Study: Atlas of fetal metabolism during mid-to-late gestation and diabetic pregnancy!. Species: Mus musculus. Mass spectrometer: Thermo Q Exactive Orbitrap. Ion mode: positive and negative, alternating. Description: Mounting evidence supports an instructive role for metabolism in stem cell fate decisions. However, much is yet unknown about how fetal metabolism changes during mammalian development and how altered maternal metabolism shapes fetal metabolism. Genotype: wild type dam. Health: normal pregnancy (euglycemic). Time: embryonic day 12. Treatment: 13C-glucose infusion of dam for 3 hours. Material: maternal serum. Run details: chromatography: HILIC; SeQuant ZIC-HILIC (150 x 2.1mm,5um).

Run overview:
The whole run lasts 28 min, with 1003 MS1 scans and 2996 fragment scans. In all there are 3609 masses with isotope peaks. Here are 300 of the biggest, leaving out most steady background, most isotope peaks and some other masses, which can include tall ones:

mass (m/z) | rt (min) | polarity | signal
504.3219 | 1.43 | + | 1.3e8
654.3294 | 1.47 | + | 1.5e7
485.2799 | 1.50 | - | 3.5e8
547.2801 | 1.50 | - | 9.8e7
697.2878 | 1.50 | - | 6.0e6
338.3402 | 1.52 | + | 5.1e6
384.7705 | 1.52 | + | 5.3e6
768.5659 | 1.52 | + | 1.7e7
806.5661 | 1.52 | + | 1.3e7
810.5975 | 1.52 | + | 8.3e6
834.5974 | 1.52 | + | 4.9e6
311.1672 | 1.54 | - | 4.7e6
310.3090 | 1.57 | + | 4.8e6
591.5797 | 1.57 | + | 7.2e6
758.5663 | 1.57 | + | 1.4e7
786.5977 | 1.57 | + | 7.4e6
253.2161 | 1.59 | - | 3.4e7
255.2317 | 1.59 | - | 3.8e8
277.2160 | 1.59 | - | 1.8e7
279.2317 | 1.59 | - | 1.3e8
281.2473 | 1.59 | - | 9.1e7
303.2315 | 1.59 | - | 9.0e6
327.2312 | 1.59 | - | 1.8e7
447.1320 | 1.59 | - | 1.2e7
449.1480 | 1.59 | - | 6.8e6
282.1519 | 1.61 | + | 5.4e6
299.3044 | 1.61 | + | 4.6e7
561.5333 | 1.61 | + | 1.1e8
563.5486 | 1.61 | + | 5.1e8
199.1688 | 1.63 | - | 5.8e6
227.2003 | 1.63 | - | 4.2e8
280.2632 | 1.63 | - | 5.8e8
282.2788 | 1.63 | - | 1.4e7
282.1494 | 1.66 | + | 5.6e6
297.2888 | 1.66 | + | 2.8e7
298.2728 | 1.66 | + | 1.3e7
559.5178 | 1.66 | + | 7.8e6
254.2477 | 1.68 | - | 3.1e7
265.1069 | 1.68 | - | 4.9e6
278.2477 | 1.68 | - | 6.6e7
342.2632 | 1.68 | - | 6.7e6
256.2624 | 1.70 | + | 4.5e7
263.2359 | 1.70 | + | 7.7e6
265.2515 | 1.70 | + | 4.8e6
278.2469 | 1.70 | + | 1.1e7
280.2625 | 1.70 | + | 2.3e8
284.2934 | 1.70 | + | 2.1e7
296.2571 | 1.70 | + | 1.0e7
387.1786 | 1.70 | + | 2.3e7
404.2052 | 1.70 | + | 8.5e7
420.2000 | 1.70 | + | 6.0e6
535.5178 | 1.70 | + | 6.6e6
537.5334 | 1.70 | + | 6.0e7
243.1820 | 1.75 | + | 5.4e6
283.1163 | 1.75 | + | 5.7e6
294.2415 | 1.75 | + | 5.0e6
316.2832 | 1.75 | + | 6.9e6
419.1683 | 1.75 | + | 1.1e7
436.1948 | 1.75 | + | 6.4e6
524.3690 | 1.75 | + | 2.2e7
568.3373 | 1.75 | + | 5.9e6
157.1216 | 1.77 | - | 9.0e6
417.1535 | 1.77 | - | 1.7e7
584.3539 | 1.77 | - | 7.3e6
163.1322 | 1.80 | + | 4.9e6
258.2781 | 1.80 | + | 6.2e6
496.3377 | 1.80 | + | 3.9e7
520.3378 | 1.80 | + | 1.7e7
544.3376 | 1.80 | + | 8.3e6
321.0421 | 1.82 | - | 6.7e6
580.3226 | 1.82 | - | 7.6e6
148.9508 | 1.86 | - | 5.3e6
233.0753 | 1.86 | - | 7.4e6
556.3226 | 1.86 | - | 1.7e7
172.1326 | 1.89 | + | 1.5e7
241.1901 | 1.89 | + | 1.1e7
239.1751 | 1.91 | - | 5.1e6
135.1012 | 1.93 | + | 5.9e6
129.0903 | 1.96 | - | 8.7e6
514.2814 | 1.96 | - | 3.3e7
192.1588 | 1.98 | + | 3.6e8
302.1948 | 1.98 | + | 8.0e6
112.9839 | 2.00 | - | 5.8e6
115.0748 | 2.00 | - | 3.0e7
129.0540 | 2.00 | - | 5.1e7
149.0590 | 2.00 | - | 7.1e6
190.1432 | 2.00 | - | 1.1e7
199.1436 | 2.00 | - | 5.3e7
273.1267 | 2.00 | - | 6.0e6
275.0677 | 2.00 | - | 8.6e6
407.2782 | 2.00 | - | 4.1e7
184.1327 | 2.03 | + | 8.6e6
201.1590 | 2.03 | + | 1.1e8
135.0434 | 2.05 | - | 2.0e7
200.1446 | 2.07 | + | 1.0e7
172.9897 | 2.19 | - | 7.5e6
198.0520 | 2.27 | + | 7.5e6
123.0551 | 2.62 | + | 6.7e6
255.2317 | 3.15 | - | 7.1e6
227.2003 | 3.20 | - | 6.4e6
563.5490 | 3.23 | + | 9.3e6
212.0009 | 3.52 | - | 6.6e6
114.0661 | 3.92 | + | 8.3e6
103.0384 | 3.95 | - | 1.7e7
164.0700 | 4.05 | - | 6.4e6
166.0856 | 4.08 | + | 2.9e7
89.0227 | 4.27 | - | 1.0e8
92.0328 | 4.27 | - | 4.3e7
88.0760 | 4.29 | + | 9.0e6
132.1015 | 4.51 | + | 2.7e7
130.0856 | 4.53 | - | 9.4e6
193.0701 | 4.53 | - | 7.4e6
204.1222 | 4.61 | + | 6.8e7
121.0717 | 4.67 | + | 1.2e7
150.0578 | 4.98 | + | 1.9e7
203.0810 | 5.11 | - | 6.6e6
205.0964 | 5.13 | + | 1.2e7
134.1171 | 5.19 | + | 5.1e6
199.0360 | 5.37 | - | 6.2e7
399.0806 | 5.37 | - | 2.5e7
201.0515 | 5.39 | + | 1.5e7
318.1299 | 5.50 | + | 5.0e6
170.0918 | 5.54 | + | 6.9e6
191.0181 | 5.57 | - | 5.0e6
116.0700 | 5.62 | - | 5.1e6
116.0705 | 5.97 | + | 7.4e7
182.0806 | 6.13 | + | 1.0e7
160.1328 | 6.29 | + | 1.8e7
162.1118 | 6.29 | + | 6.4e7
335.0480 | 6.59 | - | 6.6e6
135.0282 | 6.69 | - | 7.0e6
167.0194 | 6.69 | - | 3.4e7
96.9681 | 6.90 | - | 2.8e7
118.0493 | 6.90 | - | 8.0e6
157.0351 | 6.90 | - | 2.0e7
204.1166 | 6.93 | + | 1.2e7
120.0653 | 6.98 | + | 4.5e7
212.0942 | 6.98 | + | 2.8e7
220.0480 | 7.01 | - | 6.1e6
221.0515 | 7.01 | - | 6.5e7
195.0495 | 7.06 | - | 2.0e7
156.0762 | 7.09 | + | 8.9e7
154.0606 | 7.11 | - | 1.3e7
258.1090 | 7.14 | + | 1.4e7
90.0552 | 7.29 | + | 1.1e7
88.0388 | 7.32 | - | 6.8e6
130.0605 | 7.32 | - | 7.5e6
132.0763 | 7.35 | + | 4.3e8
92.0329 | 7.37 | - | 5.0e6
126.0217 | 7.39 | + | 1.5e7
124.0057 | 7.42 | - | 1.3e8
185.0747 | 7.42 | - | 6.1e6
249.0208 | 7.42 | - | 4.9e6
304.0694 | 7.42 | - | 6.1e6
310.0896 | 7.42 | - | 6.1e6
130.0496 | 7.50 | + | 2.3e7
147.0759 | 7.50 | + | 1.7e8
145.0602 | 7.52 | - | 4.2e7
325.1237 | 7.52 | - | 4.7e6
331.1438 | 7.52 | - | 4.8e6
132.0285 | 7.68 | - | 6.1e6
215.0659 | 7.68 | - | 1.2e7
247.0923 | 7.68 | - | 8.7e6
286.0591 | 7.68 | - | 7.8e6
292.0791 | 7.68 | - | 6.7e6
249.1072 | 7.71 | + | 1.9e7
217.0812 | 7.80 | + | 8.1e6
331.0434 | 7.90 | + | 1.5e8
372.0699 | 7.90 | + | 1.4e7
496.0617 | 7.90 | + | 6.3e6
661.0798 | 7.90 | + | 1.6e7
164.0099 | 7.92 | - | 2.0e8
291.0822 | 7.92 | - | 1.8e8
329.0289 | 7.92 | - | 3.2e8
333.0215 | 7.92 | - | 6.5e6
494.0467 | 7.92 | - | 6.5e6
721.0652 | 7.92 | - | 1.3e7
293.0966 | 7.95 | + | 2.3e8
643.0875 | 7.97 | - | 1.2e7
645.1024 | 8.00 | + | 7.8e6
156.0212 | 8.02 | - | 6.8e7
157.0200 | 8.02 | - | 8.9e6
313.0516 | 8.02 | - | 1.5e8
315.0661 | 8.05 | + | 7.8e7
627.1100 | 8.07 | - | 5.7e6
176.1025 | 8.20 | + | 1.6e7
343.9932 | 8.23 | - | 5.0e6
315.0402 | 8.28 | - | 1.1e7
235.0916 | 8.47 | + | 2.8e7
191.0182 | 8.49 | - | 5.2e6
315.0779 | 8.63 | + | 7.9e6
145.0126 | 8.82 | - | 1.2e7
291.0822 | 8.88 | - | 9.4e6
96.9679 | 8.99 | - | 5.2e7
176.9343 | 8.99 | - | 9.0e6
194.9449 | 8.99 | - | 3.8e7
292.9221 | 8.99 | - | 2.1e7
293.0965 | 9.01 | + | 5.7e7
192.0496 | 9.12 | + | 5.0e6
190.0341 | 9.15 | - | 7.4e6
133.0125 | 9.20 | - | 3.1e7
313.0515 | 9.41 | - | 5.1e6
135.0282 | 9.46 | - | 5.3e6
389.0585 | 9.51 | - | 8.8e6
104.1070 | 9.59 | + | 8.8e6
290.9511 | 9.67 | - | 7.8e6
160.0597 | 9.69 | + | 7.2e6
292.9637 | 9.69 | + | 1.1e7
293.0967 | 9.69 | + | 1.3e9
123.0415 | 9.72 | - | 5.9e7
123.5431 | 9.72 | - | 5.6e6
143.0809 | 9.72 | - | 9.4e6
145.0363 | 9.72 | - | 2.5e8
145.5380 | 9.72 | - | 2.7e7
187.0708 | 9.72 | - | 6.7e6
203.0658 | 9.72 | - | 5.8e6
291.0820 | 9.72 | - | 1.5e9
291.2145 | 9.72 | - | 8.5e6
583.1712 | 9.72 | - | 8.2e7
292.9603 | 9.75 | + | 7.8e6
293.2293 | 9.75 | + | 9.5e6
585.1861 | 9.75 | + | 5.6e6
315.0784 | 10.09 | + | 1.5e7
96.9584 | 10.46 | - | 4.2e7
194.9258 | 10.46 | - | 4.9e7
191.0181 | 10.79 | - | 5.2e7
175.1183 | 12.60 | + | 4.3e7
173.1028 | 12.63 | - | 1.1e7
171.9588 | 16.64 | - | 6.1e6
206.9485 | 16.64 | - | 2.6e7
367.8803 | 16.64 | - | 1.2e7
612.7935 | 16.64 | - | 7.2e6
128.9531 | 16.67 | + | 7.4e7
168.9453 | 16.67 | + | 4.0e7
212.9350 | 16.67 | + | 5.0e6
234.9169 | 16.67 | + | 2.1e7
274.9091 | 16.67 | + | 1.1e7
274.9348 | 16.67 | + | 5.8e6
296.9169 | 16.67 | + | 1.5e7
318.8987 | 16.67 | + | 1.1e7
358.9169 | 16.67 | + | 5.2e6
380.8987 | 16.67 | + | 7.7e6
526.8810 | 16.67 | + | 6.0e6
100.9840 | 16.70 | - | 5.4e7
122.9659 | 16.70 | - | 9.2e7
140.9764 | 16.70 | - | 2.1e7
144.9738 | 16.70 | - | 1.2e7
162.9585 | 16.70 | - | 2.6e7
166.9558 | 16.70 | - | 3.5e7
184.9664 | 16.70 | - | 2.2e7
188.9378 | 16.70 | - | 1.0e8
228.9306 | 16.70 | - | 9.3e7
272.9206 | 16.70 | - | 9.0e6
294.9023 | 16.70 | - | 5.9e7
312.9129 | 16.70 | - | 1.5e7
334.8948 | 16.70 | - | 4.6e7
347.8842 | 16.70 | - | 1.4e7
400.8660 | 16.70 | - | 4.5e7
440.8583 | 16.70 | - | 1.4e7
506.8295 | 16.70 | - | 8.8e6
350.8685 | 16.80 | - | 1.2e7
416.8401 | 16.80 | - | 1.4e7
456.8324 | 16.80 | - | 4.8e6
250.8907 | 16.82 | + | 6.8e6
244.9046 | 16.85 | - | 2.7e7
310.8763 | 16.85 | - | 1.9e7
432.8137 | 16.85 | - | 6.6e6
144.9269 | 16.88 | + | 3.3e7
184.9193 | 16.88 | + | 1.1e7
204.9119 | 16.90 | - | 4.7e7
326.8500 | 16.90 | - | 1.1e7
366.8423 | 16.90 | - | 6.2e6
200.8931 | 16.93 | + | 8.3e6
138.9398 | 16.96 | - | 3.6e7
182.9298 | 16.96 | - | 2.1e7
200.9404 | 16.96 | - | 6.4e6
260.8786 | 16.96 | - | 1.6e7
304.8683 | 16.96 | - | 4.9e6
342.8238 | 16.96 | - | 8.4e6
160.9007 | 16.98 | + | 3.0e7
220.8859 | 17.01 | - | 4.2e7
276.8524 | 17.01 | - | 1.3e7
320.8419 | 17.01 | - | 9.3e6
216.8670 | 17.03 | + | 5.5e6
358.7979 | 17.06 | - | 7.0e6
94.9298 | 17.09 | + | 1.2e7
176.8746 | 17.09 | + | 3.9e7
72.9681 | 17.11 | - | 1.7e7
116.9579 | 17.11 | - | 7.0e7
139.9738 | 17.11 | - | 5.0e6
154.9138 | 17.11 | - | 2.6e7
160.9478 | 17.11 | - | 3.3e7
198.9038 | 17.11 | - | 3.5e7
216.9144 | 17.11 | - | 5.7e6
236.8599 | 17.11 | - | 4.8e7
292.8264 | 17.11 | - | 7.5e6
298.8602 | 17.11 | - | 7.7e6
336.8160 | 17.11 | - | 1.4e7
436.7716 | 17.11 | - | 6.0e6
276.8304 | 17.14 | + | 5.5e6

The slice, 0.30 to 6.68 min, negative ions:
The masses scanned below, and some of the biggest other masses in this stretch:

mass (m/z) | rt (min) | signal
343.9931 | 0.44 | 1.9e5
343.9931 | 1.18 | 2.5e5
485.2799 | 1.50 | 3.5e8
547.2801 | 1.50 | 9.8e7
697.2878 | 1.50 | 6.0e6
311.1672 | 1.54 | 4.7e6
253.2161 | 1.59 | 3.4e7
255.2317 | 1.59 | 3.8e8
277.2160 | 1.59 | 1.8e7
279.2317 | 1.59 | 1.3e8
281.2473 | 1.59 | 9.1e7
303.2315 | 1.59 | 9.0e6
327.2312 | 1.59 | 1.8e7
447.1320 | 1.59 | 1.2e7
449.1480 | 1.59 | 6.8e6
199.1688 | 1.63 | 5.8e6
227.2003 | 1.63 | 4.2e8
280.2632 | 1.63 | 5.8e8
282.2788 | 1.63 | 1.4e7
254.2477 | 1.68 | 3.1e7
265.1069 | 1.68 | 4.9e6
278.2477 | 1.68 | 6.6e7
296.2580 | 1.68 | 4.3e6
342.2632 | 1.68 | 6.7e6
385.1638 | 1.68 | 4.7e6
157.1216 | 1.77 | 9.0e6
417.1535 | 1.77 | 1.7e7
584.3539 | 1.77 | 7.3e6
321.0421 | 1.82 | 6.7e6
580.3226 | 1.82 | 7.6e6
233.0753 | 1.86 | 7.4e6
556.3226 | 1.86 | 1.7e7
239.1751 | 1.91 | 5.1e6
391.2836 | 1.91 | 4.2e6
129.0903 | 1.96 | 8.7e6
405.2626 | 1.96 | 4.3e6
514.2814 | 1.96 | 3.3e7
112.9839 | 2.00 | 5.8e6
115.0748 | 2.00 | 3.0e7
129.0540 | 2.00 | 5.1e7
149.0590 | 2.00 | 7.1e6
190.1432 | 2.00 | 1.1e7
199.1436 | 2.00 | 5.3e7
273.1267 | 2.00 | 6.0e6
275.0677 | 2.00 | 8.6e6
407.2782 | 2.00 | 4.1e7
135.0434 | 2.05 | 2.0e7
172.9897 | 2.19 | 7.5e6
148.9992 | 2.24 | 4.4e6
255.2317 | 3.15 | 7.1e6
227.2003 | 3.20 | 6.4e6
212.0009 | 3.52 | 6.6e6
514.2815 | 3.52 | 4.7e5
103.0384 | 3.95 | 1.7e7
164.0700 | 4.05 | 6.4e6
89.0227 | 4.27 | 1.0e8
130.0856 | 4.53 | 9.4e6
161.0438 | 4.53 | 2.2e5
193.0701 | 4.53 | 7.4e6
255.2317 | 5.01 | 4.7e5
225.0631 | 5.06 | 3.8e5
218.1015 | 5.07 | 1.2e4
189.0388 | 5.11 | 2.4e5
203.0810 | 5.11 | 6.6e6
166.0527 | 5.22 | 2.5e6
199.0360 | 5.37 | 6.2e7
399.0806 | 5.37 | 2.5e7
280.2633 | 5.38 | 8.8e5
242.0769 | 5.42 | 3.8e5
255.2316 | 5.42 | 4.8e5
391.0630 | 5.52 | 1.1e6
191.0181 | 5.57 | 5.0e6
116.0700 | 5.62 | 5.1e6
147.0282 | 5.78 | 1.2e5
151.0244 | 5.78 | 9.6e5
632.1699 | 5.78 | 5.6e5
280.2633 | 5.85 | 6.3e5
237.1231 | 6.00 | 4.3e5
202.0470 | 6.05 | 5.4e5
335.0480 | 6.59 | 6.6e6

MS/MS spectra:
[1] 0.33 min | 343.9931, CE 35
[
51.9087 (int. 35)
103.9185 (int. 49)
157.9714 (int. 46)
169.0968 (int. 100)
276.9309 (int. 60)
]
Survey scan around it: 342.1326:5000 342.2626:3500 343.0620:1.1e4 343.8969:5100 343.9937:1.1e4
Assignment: Reads as inorganic or metal-containing ion.

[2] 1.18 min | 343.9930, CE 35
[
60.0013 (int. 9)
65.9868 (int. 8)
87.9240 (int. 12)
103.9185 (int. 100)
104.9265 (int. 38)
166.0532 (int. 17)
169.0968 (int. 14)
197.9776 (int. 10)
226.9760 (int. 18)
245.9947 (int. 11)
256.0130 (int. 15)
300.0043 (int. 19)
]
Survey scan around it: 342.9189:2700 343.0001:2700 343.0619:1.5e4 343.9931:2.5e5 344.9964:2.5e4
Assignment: Reads as inorganic or metal-containing ion.

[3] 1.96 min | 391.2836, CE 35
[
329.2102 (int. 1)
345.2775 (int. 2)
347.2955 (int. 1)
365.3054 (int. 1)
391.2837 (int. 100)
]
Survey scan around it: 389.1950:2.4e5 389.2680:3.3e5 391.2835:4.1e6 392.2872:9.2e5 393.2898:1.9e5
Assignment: The ion is C24H39O4-.

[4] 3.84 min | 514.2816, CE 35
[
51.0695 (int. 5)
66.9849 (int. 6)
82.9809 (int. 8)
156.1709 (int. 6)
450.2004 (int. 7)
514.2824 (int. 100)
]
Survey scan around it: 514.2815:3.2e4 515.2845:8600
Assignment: Tentative composition C26H44NO7S-.

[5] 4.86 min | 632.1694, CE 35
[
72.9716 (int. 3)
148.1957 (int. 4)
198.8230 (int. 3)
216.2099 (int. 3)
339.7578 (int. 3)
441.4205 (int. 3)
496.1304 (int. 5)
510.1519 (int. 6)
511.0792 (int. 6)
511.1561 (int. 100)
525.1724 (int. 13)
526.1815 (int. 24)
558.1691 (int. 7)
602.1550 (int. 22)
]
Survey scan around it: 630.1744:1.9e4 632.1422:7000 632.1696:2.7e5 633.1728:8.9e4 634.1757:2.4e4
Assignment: Tentative formulas, best first: C33H31NO10P-, score 0.19.

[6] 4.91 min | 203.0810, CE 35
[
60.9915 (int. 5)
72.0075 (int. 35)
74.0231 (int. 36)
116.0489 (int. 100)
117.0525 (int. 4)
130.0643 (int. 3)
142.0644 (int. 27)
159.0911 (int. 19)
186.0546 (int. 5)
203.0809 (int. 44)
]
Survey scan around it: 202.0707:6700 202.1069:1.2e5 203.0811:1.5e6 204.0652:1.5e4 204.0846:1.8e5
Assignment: Tentative composition C11H11N2O2-. This spectrum alone may not be enough to confirm it. Much of the strong signal is not assigned to this ion.

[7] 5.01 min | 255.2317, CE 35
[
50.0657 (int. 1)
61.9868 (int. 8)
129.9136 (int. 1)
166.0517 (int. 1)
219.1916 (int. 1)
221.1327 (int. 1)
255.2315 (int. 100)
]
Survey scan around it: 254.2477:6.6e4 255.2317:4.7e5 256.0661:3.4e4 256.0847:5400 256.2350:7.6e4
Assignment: Tentative composition C16H31O2-.

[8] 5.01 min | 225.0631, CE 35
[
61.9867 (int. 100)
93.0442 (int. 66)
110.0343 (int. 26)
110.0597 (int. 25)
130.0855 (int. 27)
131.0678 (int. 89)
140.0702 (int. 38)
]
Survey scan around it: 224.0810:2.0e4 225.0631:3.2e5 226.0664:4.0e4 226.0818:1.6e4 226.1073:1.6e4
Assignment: The ion is C11H10N2NaO2-. Another ion of the same compound would help confirm this. Much of the strong signal is not assigned to this ion.

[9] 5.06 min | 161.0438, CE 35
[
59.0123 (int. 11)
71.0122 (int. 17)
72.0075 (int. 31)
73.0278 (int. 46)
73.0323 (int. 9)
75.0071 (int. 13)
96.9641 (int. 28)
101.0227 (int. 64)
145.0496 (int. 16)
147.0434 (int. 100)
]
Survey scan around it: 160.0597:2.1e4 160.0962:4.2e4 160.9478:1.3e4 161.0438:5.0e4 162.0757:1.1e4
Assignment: Tentative composition C6H9O5-. This scan alone may not settle the call. Much of the strong signal is not assigned to this ion.

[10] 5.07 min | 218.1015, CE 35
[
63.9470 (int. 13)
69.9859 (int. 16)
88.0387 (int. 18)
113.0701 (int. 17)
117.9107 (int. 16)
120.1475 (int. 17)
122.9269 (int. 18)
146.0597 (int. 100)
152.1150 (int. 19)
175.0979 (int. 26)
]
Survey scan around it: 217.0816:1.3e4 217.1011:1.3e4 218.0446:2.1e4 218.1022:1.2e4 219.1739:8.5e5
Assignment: Tentative composition C9H16NO5-. This scan alone may not settle the call. The spectrum may be mixed.

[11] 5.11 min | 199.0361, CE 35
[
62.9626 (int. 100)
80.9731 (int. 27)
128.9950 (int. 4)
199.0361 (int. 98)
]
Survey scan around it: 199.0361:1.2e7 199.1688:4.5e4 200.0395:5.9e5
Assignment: Tentative composition C5H12O6P-. Much of the strong signal is not assigned to this ion.

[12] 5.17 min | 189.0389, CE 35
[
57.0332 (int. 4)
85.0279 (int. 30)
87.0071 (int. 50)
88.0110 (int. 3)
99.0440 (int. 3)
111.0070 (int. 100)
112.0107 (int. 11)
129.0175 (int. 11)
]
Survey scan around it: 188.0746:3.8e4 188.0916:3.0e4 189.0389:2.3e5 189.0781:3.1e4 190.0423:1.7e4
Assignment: Tentative composition C7H9O6-. This scan alone may not settle the call. Much of the strong signal is not assigned to this ion.

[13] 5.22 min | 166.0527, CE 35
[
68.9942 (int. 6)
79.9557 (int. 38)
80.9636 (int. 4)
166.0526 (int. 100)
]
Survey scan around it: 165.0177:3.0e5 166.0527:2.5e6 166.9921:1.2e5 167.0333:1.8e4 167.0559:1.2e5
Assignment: Reads as inorganic or metal-containing ion. This scan alone may not settle the call.

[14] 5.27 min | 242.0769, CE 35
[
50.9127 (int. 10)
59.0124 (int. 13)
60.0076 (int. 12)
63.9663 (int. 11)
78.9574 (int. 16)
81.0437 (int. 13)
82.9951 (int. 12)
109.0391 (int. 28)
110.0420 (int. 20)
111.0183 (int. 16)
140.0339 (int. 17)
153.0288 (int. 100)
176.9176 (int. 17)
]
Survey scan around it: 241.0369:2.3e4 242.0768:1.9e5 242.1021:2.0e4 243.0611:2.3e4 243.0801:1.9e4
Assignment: The ion is C9H12N3O5-. Much of the strong signal is not assigned to this ion.

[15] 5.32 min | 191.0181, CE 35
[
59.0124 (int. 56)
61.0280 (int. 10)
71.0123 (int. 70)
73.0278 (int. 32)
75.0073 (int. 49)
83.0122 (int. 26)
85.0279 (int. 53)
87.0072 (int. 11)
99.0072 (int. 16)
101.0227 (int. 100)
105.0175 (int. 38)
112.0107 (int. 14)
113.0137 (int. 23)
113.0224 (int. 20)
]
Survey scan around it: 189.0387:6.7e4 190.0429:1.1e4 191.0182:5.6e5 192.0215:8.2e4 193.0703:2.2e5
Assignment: Tentative composition C6H7O7-. This scan alone may not settle the call. Much of the strong signal is not assigned to this ion.

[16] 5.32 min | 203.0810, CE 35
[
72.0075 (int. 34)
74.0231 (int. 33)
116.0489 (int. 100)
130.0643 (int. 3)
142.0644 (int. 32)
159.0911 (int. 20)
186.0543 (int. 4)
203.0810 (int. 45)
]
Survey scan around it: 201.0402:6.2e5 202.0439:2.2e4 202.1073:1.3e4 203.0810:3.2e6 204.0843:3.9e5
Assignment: Tentative composition C11H11N2O2-. This spectrum alone may not be enough to confirm it. Much of the strong signal is not assigned to this ion.

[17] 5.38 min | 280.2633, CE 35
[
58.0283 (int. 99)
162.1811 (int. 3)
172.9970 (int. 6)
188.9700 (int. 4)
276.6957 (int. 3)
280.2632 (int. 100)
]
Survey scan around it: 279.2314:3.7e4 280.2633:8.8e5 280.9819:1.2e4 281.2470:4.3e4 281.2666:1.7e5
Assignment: Tentative composition C18H34NO-.

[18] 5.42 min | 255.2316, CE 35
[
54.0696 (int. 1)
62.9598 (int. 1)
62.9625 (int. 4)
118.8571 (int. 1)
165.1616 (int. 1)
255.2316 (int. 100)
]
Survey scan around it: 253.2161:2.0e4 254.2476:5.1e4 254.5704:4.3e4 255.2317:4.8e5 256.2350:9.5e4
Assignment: Tentative composition C16H31O2-.

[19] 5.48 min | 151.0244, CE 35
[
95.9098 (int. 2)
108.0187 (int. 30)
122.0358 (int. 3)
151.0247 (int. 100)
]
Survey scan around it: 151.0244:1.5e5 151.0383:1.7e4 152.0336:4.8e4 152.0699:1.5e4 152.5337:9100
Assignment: Tentative composition C4H7O6-.

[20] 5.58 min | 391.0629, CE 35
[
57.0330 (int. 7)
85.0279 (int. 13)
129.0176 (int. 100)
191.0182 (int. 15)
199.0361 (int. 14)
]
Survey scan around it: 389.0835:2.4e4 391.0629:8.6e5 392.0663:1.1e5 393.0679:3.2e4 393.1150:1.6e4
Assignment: Tentative formulas, best first: C12H16N4O9P-, score 0.08.

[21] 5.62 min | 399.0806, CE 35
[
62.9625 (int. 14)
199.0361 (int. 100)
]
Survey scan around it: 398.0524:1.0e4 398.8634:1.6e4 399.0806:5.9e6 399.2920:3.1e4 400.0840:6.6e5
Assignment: The ion at 199.0361 would be the monomer if this is a proton-bound dimer. Tentative formulas, best first: C21H20O4PS-, score 0.22.

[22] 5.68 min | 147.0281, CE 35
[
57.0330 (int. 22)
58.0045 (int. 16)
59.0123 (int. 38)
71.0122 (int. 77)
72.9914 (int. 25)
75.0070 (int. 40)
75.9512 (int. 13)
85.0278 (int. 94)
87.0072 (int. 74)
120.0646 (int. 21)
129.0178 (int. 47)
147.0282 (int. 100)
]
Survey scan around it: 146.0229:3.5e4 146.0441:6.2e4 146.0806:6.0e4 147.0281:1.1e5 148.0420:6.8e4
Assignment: Neutral losses: H2O to 129.0178, C2H4O2 to 87.0072.

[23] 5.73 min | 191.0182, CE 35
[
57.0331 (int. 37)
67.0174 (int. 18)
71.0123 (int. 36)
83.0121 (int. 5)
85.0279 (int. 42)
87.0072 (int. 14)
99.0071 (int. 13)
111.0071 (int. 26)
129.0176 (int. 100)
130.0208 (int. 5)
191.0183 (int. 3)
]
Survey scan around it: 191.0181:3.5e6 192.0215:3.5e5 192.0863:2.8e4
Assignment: The ion is C6H7O7-. Much of the strong signal is not assigned to this ion.

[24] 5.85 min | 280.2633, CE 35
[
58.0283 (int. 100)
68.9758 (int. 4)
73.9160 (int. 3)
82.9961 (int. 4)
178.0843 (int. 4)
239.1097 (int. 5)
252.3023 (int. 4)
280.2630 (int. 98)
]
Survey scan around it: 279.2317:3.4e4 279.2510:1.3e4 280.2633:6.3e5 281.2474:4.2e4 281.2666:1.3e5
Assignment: Tentative composition C18H34NO-. Much of the strong signal is not assigned to this ion.

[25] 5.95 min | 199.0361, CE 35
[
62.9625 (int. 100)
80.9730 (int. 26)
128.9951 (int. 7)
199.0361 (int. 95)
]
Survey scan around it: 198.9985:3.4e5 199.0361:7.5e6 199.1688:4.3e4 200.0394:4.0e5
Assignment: Tentative composition C5H12O6P-. Much of the strong signal is not assigned to this ion.

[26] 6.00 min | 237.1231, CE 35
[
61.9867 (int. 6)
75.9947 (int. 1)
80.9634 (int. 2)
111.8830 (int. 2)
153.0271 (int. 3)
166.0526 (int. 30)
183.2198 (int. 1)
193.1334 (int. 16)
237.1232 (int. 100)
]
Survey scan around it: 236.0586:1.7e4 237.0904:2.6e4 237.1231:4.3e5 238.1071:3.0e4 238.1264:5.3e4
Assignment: Tentative composition C12H17N2O3-. This scan alone may not settle the call.

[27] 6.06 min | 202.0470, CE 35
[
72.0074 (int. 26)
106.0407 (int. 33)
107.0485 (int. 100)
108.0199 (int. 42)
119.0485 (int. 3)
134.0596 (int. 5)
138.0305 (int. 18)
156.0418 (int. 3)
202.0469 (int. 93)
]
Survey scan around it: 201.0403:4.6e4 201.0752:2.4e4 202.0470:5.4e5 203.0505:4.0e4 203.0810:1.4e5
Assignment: By mass alone: 138.0305 C5H4N3O2-, 108.0199 C4H2N3O-. Tentative formulas, best first: C6H8N3O5-, score 0.37.

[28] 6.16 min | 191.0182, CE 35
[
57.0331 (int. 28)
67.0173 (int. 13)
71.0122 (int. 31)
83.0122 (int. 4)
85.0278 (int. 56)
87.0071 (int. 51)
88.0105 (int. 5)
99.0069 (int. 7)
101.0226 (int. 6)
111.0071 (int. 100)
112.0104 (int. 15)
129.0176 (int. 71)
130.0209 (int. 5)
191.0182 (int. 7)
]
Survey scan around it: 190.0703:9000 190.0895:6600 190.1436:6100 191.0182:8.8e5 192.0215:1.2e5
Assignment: The ion is C6H7O7-. This scan alone may not settle the call. Much of the strong signal is not assigned to this ion.

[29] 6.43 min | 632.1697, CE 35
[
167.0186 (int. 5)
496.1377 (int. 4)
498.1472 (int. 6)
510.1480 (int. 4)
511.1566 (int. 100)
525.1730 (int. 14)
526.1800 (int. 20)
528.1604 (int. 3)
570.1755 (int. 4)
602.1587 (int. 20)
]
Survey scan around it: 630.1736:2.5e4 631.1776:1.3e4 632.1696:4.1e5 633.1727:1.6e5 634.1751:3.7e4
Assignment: Tentative formulas, best first: C19H40NO18P2-, score 0.19.

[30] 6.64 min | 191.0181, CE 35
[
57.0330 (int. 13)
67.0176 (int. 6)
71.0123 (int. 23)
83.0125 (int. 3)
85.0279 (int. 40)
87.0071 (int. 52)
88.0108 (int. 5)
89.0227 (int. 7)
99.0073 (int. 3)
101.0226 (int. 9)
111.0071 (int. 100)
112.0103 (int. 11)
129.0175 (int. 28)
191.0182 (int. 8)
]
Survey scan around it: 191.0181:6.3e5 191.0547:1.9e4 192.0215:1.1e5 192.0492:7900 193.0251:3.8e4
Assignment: The ion is C6H7O7-. This scan alone may not settle the call. Much of the strong signal is not assigned to this ion.

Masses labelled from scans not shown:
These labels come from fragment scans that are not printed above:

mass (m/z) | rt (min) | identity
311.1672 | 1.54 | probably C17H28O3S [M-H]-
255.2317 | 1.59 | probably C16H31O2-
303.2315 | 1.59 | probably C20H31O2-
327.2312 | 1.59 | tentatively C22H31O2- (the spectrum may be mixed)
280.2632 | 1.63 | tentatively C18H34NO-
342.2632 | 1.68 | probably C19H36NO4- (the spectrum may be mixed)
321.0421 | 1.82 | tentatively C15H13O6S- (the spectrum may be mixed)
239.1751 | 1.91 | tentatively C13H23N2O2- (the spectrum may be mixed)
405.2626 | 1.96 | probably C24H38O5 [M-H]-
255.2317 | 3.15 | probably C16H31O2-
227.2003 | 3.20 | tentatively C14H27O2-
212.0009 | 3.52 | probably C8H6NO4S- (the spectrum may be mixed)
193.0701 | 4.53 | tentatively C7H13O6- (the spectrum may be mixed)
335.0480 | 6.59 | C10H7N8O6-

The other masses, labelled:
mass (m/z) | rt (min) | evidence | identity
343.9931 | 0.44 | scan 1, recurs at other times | probably an inorganic or metal-containing ion (perhaps background, or a peak's tail)
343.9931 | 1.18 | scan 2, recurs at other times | probably an inorganic or metal-containing ion (perhaps background, or a peak's tail)
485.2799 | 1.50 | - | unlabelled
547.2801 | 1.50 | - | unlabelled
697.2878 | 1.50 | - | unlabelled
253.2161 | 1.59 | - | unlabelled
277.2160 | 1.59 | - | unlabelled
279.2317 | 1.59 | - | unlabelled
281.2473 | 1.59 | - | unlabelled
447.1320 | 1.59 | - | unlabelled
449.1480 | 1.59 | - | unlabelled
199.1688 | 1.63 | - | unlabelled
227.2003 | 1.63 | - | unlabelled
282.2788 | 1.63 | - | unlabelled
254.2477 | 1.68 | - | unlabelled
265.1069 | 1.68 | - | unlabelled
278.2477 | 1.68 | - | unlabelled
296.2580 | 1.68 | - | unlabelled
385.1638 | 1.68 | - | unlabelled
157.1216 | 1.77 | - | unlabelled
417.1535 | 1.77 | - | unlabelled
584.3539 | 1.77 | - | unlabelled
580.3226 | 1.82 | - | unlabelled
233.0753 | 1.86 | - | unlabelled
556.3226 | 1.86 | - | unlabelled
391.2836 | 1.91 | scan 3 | probably C24H39O4-
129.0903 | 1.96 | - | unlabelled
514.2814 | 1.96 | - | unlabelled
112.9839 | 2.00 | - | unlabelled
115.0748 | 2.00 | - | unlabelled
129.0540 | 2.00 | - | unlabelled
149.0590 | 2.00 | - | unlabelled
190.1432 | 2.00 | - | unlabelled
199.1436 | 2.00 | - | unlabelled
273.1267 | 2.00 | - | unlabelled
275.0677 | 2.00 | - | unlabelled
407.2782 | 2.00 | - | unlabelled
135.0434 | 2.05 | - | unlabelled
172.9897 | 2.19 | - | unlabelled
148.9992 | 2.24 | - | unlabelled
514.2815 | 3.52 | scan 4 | tentatively C26H44NO7S-
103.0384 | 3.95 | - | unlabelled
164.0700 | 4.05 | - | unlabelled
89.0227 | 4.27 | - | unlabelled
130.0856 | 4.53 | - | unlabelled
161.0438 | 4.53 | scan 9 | tentatively C6H9O5- (the spectrum may be mixed)
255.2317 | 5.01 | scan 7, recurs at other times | tentatively C16H31O2- (perhaps background, or a peak's tail)
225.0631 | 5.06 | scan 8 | probably C11H10N2NaO2- (the spectrum may be mixed)
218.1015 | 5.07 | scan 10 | tentatively C9H16NO5- (the spectrum may be mixed)
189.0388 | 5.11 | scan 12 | tentatively C7H9O6- (the spectrum may be mixed)
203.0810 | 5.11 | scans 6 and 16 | tentatively C11H11N2O2- (the spectrum may be mixed)
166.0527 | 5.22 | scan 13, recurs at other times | probably an inorganic or metal-containing ion (perhaps background, or a peak's tail)
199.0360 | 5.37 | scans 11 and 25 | tentatively C5H12O6P- (the spectrum may be mixed)
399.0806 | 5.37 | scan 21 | unlabelled
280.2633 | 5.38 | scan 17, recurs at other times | tentatively C18H34NO- (perhaps background, or a peak's tail)
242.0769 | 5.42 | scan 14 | probably C9H12N3O5- (the spectrum may be mixed)
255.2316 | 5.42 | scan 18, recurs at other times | tentatively C16H31O2- (perhaps background, or a peak's tail)
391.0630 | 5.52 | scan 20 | unlabelled
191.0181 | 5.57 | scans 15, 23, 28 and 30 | tentatively C6H7O7- (the spectrum may be mixed)
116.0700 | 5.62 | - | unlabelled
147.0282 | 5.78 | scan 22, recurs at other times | unlabelled (perhaps background, or a peak's tail)
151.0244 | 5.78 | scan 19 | tentatively C4H7O6-
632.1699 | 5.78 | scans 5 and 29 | unlabelled
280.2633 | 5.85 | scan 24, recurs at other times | tentatively C18H34NO- (the spectrum may be mixed) (perhaps background, or a peak's tail)
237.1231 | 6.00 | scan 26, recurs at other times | tentatively C12H17N2O3- (perhaps background, or a peak's tail)
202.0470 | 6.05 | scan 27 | unlabelled